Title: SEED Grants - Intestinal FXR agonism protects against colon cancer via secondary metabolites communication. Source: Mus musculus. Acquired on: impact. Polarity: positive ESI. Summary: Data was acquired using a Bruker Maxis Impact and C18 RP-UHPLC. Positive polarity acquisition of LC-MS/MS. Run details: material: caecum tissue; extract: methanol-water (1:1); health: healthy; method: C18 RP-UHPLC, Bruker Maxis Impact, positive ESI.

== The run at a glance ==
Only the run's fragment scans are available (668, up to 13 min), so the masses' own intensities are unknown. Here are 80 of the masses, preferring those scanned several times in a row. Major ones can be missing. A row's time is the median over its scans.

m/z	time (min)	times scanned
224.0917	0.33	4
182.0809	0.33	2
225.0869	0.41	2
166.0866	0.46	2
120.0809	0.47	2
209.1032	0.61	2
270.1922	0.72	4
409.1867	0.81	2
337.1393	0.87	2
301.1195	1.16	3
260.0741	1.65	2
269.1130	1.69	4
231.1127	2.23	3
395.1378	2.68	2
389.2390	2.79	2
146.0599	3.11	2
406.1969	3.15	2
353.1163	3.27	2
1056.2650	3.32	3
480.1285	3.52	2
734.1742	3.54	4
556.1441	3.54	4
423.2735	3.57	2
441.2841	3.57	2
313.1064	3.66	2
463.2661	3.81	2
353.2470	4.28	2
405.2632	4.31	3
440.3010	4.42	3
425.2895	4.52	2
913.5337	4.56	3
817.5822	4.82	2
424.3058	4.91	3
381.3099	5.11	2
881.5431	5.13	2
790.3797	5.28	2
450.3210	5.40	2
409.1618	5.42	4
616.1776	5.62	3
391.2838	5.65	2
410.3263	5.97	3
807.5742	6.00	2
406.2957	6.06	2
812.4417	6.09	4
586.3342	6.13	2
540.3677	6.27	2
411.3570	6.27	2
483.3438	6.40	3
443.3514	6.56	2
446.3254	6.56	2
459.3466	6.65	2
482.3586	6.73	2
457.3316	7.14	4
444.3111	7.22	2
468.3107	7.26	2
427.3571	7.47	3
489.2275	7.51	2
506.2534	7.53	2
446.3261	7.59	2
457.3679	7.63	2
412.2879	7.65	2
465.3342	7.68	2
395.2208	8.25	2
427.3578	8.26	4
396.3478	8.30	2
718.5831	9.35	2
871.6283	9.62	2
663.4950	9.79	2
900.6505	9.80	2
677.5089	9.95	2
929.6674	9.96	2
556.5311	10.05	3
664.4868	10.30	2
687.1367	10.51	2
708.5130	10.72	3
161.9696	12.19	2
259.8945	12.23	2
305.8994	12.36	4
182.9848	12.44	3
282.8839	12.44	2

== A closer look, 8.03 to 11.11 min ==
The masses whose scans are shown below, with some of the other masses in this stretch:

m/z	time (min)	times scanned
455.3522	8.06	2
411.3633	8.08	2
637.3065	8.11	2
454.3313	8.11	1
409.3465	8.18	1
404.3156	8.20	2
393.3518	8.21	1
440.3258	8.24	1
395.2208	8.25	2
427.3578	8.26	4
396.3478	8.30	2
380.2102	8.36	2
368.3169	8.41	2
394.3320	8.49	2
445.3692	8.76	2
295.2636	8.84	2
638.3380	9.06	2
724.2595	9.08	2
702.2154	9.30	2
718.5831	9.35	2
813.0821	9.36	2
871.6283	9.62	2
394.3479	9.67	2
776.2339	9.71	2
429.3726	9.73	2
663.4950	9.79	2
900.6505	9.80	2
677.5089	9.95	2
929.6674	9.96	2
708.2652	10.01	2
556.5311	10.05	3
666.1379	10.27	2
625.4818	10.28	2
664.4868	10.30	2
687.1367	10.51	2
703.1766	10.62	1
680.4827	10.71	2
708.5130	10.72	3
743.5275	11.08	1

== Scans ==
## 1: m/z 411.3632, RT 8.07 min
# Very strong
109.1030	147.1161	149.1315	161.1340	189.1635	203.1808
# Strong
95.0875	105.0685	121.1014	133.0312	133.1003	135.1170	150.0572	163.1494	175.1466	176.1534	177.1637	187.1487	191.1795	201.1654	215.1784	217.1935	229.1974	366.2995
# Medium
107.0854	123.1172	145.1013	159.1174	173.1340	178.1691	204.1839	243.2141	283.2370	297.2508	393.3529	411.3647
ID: The ion is C29H47O+. This scan alone may not settle the call.

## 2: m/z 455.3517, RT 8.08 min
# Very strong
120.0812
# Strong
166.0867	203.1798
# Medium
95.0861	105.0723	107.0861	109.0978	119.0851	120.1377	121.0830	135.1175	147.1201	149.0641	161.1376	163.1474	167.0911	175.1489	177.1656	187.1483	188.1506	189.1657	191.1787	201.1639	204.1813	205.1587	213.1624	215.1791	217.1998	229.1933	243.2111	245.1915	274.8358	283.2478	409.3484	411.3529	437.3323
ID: Low-mass fragments fit 166.0867 C9H12NO2+, 135.1175 C10H15+, 120.0812 C8H10N+, 119.0851 C9H11+, 107.0861 C8H11+, 95.0861 C7H11+. Formula: undetermined. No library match.

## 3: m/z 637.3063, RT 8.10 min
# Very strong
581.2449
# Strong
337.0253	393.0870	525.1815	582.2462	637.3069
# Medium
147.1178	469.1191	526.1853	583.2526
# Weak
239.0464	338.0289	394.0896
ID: Tentative composition C33H51O8P2+. Estimated probability 0.58.
Ranked candidates for C33H50O8P2 [M+H]+: CC(C)(C)c1ccc(OP2(=O)OCC3(CO2)COP(=O)(Oc2ccc(C(C)(C)C)cc2C(C)(C)C)OC3)c(C(C)(C)C)c1 (47%); not listed (53%)
Peaks: 147.1178: C11H15+; 239.0464: C11H12O4P+; 337.0253: C18H10O5P+; 393.0870: C15H23O8P2+; 469.1191: C21H27O8P2+ loss of C12H24; 525.1815: C25H35O8P2+ loss of C8H16; 581.2449: C29H43O8P2+ loss of C4H8; 637.3069: precursor

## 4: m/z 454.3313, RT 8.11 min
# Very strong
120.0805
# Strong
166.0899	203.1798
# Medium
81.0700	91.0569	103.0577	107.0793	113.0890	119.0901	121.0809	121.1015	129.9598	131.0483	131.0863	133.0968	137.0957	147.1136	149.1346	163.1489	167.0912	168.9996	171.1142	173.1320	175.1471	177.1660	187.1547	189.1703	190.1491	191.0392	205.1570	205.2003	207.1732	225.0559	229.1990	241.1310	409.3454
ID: Likely formula C29H43NO3 ([M+H]+, ion C29H44NO3+). Estimated probability 0.79.
Peaks: 81.0700: C6H9+; 120.0805: C8H10N+; 121.1015: C9H13+; 131.0483: C9H7O+; 131.0863: C10H11+; 137.0957: C9H13O+; 163.1489: C12H19+; 173.1320: C13H17+; 203.1798: C15H23+

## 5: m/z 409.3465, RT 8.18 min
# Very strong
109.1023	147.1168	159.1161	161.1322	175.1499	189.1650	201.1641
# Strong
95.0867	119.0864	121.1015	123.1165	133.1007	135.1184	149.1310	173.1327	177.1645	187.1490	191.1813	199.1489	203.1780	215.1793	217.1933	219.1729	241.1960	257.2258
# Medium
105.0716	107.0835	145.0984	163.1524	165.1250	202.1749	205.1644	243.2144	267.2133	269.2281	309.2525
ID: The ion is C29H45O+.

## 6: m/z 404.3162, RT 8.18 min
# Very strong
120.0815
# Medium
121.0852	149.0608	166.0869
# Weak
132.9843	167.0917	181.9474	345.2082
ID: Likely Phe-C16:0, CCCCCCCCCCCCCCCC(=O)NC(Cc1ccccc1)C(=O)O or a close isomer (C25H41NO3, [M+H]+). This scan alone may not settle the call. Estimated probability 0.71.
Ranked candidates for C25H41NO3 [M+H]+: Phe-C16:0, CCCCCCCCCCCCCCCC(=O)NC(Cc1ccccc1)C(=O)O (42%); not listed (58%)
Peaks: 120.0815: C8H10N+; 166.0869: C9H12NO2+

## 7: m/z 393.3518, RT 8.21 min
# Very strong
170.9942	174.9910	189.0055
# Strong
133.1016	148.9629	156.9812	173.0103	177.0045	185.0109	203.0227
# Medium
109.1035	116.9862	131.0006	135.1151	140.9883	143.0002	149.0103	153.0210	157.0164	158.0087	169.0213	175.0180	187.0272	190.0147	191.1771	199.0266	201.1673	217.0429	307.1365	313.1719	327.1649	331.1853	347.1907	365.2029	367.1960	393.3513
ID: Tentative composition C29H45+. This scan alone may not settle the call. Some main peaks are unassigned, so the spectrum may be mixed.

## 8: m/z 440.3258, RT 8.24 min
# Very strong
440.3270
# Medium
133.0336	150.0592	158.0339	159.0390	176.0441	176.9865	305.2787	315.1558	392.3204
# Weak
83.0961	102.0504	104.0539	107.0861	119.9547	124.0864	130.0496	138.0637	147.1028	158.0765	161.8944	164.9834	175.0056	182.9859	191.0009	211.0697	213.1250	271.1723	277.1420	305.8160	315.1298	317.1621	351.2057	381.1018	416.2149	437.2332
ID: Low-mass fragments fit 130.0496 C5H8NO3+, 124.0864 C6H10N3+, 107.0861 C8H11+. Formula: undetermined. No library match.

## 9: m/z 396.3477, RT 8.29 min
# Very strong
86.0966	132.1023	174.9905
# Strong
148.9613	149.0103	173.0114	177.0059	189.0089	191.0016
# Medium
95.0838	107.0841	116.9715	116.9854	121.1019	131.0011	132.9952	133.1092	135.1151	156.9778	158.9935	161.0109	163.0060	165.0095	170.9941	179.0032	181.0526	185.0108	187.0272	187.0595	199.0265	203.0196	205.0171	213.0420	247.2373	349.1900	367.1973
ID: Tentative composition C24H46NO3+. Some main peaks are unassigned, so the spectrum may be mixed.

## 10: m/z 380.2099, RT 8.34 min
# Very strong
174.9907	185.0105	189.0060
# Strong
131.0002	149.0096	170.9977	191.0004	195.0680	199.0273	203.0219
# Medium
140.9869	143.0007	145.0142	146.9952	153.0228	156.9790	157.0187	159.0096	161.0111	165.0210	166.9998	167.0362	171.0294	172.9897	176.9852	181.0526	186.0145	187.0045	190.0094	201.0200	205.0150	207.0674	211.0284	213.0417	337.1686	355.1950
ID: Likely metal adduct ion. Estimated probability 0.60.

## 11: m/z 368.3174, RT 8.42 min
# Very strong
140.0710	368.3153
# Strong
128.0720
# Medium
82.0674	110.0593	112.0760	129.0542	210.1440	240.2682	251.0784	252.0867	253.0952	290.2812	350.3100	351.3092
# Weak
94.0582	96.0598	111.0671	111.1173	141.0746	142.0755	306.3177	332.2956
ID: Tentative composition C22H42NO3+. This scan alone may not settle the call. Estimated probability 0.75.
Ranked candidates for C22H41NO3 [M+H]+: 3-O-acetylspectaline, CC(=O)CCCCCCCCCCCCC1CCC(OC(C)=O)C(C)N1 (11%); not listed (89%)
Peaks: 110.0593: C6H8NO+; 112.0760: C6H10NO+; 129.0542: C6H9O3+; 140.0710: C7H10NO2+; 240.2682: C16H34N+ loss of C6H8O3; 368.3153: precursor

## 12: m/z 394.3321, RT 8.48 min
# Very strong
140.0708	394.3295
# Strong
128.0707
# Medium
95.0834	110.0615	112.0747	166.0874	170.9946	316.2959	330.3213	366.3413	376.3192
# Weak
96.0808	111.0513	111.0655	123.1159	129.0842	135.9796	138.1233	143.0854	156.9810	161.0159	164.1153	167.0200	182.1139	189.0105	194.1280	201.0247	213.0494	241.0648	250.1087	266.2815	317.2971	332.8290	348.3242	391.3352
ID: The ion is C24H44NO3+. This scan alone may not settle the call. Estimated probability 0.97.
Peaks: 96.0808: C6H10N+; 112.0747: C6H10NO+; 123.1159: C9H15+; 128.0707: C6H10NO2+; 140.0708: C7H10NO2+; 143.0854: C11H11+; 394.3295: precursor

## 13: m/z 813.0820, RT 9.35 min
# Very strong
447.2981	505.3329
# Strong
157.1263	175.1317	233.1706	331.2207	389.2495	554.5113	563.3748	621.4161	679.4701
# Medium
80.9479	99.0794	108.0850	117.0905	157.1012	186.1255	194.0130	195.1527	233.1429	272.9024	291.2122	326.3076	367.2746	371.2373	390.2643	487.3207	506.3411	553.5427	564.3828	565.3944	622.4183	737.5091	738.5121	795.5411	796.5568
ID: Low-mass fragments fit 157.1012 C12H13+. Formula: undetermined. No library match.

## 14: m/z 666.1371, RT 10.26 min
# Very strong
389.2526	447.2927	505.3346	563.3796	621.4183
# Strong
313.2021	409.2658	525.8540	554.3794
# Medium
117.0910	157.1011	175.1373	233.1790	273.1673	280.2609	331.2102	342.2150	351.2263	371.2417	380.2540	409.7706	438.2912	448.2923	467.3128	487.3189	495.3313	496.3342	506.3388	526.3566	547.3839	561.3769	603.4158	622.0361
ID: Low-mass fragments fit 157.1011 C12H13+, 117.0910 C6H13O2+. Formula: undetermined. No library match.

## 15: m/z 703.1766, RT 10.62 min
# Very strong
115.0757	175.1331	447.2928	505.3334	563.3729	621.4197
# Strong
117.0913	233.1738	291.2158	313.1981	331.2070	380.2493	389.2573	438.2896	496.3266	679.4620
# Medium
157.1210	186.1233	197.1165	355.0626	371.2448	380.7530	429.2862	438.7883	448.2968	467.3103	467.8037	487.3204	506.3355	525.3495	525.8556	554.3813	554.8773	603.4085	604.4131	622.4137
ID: Low-mass fragments fit 117.0913 C6H13O2+, 115.0757 C6H11O2+. Formula: undetermined. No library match.

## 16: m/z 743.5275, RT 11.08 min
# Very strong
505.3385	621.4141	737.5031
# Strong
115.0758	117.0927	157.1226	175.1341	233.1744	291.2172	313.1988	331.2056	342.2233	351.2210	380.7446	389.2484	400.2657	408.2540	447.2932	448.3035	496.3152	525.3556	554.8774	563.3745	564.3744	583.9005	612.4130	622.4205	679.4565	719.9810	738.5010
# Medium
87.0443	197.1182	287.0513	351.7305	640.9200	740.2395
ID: Low-mass fragments fit 157.1226 C9H17O2+, 115.0758 C6H11O2+, 87.0443 C4H7O2+. Formula: undetermined. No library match.

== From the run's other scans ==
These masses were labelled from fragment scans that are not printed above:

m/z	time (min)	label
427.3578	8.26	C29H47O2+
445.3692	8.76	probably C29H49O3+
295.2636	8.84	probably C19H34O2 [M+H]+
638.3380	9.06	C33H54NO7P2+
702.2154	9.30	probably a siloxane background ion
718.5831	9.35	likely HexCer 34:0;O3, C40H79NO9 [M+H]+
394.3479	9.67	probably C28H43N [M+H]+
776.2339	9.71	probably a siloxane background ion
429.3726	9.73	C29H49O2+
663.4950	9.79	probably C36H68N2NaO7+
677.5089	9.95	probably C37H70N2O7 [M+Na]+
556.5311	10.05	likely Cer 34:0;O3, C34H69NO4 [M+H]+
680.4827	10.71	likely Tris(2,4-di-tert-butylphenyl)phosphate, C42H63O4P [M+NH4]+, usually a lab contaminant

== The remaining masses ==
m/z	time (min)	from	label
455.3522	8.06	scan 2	unknown
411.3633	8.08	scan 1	probably C29H47O+
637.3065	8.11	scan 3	tentatively C33H51O8P2+
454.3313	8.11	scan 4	probably C29H43NO3 [M+H]+
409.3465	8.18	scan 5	probably C29H45O+
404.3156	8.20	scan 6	likely Phe-C16:0 or an isomer, C25H41NO3 [M+H]+
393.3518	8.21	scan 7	tentatively C29H45+ (the spectrum may be mixed)
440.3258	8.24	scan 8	unknown
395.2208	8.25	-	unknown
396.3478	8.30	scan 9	tentatively C24H46NO3+ (the spectrum may be mixed)
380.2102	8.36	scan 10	probably a metal adduct ion
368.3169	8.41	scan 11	tentatively C22H42NO3+
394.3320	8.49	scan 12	probably C24H44NO3+
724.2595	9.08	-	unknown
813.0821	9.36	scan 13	unknown
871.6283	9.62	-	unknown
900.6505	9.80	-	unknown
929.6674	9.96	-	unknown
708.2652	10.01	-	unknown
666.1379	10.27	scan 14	unknown
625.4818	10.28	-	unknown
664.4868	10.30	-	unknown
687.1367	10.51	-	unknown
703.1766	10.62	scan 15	unknown
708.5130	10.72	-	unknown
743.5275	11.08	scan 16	unknown